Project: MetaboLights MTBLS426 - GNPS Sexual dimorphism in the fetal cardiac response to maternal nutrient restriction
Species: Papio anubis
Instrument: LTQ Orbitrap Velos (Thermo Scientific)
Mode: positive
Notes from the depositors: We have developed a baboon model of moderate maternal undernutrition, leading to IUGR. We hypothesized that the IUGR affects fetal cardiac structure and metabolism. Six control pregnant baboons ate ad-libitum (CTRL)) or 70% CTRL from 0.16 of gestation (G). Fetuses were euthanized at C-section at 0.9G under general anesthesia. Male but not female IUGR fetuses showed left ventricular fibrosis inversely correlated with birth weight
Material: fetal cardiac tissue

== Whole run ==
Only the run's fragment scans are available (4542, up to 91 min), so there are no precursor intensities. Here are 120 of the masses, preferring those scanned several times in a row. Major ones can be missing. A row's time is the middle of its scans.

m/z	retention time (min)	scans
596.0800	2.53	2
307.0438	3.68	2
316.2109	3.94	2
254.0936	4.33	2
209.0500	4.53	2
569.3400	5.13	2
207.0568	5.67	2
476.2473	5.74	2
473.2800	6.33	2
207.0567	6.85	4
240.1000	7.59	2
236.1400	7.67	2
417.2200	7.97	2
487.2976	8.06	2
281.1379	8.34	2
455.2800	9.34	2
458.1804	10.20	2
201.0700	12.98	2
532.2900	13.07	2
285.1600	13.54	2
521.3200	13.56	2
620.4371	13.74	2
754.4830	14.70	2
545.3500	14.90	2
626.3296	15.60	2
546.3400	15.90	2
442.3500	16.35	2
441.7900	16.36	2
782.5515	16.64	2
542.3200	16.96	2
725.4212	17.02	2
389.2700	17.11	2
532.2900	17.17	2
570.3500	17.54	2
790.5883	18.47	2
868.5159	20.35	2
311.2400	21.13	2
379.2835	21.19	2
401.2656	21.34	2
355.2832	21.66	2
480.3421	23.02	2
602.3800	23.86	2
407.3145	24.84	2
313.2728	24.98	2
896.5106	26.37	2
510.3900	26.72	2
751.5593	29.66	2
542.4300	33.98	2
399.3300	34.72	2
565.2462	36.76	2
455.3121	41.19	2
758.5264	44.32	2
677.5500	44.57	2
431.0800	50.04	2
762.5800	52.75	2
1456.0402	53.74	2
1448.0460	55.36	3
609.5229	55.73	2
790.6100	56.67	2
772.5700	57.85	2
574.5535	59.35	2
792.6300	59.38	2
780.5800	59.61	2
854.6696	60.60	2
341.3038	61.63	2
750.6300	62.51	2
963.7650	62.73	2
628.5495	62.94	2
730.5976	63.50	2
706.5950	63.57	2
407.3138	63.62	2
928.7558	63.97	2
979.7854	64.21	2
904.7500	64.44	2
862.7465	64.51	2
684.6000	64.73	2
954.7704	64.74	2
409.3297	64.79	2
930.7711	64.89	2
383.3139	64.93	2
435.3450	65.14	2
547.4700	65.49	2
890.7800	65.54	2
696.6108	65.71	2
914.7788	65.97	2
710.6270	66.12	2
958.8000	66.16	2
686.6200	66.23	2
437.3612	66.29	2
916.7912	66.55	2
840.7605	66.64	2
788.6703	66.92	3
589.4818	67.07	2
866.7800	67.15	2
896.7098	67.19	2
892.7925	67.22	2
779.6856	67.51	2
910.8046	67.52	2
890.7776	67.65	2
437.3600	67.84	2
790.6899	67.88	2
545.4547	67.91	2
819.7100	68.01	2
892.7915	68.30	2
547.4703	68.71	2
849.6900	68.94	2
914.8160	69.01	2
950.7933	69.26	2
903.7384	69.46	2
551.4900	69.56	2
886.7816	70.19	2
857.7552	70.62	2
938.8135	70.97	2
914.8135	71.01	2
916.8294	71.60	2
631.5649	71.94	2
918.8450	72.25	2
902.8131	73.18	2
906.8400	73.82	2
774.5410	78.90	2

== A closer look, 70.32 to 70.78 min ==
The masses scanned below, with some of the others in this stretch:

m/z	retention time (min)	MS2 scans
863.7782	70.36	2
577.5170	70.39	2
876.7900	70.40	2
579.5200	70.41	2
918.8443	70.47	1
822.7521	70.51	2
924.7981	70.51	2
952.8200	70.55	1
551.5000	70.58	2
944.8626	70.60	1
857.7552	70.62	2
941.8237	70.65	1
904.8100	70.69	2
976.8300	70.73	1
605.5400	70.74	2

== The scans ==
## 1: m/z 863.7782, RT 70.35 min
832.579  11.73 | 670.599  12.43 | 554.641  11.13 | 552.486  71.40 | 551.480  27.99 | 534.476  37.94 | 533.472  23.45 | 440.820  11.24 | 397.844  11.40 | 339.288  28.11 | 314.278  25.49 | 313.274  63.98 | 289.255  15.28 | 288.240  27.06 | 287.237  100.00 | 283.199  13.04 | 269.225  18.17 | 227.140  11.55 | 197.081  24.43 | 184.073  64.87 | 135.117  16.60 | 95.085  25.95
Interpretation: Fragments with one fitting formula: 135.117 C10H15+, 95.085 C7H11+.

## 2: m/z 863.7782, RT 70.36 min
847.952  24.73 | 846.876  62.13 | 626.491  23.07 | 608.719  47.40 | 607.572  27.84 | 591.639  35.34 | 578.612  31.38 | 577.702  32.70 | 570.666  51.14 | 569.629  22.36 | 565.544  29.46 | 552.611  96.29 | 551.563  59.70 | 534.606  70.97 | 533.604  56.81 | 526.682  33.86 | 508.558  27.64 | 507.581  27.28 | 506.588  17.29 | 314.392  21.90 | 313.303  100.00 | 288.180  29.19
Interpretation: Best ion formula, uncertain: C53H103N2O6+. This ion alone may not settle the call.

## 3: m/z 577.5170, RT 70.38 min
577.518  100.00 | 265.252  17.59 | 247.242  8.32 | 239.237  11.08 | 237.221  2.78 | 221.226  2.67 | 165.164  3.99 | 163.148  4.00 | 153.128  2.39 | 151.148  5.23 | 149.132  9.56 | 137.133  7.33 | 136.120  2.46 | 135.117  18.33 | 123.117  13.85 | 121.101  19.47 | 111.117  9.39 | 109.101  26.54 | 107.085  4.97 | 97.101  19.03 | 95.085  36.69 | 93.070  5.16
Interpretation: Ion formula C37H69O4+; adduct and structure open. Confidence 1.00.
Fragment ions: 93.070 C7H9+; 95.085 C7H11+; 97.101 C7H13+; 107.085 C8H11+; 109.101 C8H13+; 111.117 C8H15+; 121.101 C9H13+; 123.117 C9H15+; 135.117 C10H15+; 137.133 C10H17+; 149.132 C11H17+; 151.148 C11H19+; 153.128 C10H17O+; 163.148 C12H19+; 165.164 C12H21+; 221.226 C16H29+; 237.221 C16H29O+; 239.237 C16H31O+; 247.242 C18H31+; 265.252 C18H33O+; 577.518 C37H69O4+ precursor

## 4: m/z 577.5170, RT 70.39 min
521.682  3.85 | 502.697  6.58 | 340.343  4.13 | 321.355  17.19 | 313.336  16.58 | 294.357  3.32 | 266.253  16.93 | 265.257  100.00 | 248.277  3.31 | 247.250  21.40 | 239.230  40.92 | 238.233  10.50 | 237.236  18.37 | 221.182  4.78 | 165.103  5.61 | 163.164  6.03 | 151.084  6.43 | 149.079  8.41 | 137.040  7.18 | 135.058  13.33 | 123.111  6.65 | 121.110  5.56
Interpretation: Ion formula C37H69O4+; adduct and structure open. This scan alone may not settle the call. Much of the strong signal is not assigned to this ion.

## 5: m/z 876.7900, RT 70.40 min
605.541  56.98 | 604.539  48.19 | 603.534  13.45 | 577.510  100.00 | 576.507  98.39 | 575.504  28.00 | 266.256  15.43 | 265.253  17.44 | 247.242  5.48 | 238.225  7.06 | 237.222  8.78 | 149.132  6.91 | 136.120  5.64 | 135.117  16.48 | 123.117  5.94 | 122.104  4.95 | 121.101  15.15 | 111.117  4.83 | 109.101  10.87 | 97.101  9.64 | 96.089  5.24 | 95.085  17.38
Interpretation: Best ion formula, uncertain: C55H104NO6+. What was isolated is the M+2 isotope of that ion.

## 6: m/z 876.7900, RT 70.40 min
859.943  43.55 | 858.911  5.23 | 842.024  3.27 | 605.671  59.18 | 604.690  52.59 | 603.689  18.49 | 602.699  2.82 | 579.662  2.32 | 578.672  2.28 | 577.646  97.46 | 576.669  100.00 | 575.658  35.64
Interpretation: Best ion formula, uncertain: C55H104NO6+. What was isolated is the M+2 isotope of that ion.

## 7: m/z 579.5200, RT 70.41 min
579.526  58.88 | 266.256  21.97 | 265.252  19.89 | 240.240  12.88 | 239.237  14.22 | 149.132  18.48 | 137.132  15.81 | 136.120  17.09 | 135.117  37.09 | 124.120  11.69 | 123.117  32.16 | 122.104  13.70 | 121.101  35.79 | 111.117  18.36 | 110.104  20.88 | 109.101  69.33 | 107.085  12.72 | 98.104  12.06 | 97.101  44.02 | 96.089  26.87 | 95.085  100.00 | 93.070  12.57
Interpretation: Fragments with one fitting formula: 149.132 C11H17+, 137.132 C10H17+, 135.117 C10H15+, 123.117 C9H15+, 121.101 C9H13+, 111.117 C8H15+, 109.101 C8H13+, 107.085 C8H11+, 97.101 C7H13+, 95.085 C7H11+, 93.070 C7H9+.

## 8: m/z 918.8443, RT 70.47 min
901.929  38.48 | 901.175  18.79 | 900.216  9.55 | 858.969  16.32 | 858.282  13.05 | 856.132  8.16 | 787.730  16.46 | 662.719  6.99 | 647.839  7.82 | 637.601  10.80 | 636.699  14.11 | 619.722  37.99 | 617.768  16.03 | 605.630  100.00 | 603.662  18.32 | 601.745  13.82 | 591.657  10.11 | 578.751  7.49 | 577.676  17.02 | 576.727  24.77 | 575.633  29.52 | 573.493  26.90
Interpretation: Best ion formula, uncertain: C58H112NO6+.

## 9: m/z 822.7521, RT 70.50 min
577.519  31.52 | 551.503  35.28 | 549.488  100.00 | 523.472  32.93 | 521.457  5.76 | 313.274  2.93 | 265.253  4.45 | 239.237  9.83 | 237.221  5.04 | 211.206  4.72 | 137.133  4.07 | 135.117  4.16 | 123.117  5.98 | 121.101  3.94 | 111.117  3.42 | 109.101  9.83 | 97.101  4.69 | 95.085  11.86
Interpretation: triacylglycerol; TG 48:1; C51H96O6; [M+NH4]+.
Fragment ions: 95.085 C7H11+; 97.101 C7H13+; 109.101 C8H13+; 123.117 C9H15+; 135.117 C10H15+; 137.133 C10H17+; 211.206 C14H27O+; 237.221 C16H29O+; 239.237 C16H31O+; 265.253 C18H33O+; 521.457 C33H61O4+; 523.472 C33H63O4+; 549.488 C35H65O4+; 551.503 C35H67O4+; 577.519 C37H69O4+

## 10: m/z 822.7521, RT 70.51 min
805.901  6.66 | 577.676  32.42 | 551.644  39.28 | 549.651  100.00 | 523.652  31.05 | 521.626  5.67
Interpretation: Best ion formula, uncertain: C51H100NO6+.

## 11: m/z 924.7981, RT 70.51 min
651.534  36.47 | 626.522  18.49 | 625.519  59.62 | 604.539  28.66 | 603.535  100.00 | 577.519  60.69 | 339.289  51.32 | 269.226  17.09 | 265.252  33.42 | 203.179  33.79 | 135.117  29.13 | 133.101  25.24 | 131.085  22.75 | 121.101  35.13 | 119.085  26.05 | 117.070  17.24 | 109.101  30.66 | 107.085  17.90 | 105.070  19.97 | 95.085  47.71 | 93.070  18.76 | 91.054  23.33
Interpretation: Level 3: TG 56:6 | C59H102O6 | [M+NH4]+.
Fragment ions: 91.054 C7H7+; 93.070 C7H9+; 95.085 C7H11+; 105.070 C8H9+; 107.085 C8H11+; 109.101 C8H13+; 117.070 C9H9+; 119.085 C9H11+; 121.101 C9H13+; 131.085 C10H11+; 133.101 C10H13+; 135.117 C10H15+; 203.179 C15H23+; 265.252 C18H33O+; 269.226 C20H29+; 339.289 C21H39O3+; 577.519 C37H69O4+; 603.535 C39H71O4+; 625.519 C41H69O4+; 651.534 C43H71O4+

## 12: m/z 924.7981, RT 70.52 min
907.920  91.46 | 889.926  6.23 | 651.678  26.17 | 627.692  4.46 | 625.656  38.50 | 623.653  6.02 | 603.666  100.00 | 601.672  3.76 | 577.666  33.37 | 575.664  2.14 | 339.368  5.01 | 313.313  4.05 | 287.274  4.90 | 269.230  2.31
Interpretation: Best ion formula, uncertain: C59H106NO6+. Confidence 0.85.
Fragment ions: 287.274 C21H35+; 577.666 C41H85+; 651.678 C47H87+

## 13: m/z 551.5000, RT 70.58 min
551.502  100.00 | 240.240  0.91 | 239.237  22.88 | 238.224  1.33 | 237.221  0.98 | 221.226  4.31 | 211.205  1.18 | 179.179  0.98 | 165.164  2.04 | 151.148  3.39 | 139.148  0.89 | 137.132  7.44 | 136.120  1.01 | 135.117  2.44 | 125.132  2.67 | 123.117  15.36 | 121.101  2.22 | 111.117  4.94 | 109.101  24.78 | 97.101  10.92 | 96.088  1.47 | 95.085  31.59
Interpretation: Ion formula C35H67O4+; adduct and structure open. Confidence 1.00.
Fragment ions: 95.085 C7H11+; 97.101 C7H13+; 109.101 C8H13+; 111.117 C8H15+; 121.101 C9H13+; 123.117 C9H15+; 125.132 C9H17+; 135.117 C10H15+; 137.132 C10H17+; 151.148 C11H19+; 165.164 C12H21+; 221.226 C16H29+; 239.237 C16H31O+; 551.502 C35H67O4+ precursor

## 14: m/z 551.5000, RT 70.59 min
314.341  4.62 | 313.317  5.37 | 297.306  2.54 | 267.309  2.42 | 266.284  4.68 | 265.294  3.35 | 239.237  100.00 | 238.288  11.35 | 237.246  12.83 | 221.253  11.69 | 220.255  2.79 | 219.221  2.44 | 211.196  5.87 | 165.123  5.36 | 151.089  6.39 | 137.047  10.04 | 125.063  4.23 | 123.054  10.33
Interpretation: Ion formula C35H67O4+; adduct and structure open. This scan alone may not settle the call. Confidence 0.98.
Fragment ions: 239.237 C16H31O+

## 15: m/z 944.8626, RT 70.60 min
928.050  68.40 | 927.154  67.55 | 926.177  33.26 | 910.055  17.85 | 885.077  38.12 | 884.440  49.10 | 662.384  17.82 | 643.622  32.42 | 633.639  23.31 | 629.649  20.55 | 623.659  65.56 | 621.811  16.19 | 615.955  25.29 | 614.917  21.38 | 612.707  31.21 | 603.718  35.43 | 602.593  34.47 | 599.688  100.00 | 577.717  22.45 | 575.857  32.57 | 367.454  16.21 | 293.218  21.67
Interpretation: Best ion formula, uncertain: C60H114NO6+.

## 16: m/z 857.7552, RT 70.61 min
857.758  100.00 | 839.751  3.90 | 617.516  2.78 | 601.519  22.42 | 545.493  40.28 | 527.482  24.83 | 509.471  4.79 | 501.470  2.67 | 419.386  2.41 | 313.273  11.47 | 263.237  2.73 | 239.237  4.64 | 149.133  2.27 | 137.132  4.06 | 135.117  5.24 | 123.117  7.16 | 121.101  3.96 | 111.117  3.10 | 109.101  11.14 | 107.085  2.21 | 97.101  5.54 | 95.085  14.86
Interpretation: C55H101O6+; most likely C55H100O6 as [M+H]+. No structure assigned. Confidence 0.76.
Fragment ions: 95.085 C7H11+; 97.101 C7H13+; 107.085 C8H11+; 109.101 C8H13+; 111.117 C8H15+; 121.101 C9H13+; 123.117 C9H15+; 135.117 C10H15+; 137.132 C10H17+; 149.133 C11H17+; 239.237 C16H31O+; 263.237 C18H31O+; 313.273 C19H37O3+; 419.386 C28H51O2+; 509.471 C36H61O+; 527.482 C36H63O2+; 545.493 C36H65O3+; 601.519 C39H69O4+; 617.516 C39H69O5+; 839.751 C55H99O5+ (H2O lost); 857.758 C55H101O6+ precursor

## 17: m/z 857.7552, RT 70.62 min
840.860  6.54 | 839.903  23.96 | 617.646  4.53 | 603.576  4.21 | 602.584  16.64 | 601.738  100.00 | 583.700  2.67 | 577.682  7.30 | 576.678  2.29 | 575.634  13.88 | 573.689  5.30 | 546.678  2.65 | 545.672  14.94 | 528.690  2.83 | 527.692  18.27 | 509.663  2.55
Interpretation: Best ion formula, uncertain: C55H101O6+. This scan alone may not settle the call.

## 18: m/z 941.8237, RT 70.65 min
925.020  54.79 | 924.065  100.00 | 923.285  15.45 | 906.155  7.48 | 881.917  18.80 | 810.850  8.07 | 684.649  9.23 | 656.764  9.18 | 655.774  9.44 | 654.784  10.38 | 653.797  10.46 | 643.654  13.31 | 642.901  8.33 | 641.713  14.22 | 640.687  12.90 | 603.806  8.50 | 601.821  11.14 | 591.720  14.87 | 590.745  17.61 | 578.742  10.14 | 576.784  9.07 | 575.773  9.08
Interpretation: Best ion formula, uncertain: C59H109N2O6+. This ion alone may not settle the call. Much of the strong signal is not assigned to this ion.

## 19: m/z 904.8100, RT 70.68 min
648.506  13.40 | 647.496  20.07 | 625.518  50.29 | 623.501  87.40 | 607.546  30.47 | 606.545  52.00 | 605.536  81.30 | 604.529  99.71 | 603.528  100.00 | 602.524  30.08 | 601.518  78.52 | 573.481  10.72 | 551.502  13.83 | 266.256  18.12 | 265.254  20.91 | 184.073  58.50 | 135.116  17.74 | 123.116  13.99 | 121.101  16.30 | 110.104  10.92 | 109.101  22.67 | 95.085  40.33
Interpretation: Fragments with one fitting formula: 135.116 C10H15+, 123.116 C9H15+, 121.101 C9H13+, 109.101 C8H13+, 95.085 C7H11+.

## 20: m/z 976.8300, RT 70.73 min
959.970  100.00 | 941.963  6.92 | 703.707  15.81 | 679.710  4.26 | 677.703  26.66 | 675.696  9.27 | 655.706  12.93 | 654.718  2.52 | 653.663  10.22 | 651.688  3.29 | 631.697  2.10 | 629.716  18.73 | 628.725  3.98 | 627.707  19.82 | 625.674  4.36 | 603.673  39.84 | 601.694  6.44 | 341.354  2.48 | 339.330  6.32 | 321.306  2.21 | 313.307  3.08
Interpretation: Best ion formula, uncertain: C63H110NO6+. This scan alone may not settle the call.

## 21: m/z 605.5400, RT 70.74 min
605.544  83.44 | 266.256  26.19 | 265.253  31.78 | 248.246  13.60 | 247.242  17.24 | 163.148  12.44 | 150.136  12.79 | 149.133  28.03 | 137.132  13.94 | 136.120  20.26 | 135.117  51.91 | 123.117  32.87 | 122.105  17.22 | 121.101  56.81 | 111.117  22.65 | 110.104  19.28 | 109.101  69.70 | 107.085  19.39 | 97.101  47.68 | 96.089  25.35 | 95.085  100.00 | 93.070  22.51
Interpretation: Fragments with one fitting formula: 163.148 C12H19+, 149.133 C11H17+, 137.132 C10H17+, 135.117 C10H15+, 123.117 C9H15+, 121.101 C9H13+, 111.117 C8H15+, 109.101 C8H13+, 107.085 C8H11+, 97.101 C7H13+, 95.085 C7H11+, 93.070 C7H9+. Tentative formulas, best first: C39H74O2P+ 0.83. If right, neutral C39H73O2P, [M+H]+.

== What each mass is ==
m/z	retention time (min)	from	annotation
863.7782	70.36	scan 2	tentatively C53H103N2O6+
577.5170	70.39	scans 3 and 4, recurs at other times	C37H69O4+ (perhaps background, or a peak's tail)
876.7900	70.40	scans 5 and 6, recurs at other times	perhaps an isotope peak of C55H104NO6+ (perhaps background, or a peak's tail)
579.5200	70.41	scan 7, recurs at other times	unknown (perhaps background, or a peak's tail)
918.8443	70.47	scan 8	tentatively C58H112NO6+
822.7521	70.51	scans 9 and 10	TG 48:1, C51H96O6 [M+NH4]+
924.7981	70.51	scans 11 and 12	TG 56:6, C59H102O6 [M+NH4]+
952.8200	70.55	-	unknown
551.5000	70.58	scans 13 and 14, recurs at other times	C35H67O4+ (perhaps background, or a peak's tail)
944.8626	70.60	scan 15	tentatively C60H114NO6+
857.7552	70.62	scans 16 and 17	probably C55H100O6 [M+H]+
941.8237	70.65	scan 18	tentatively C59H109N2O6+ (the spectrum may be mixed)
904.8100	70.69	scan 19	unknown
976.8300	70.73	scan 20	tentatively C63H110NO6+
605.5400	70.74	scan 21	unknown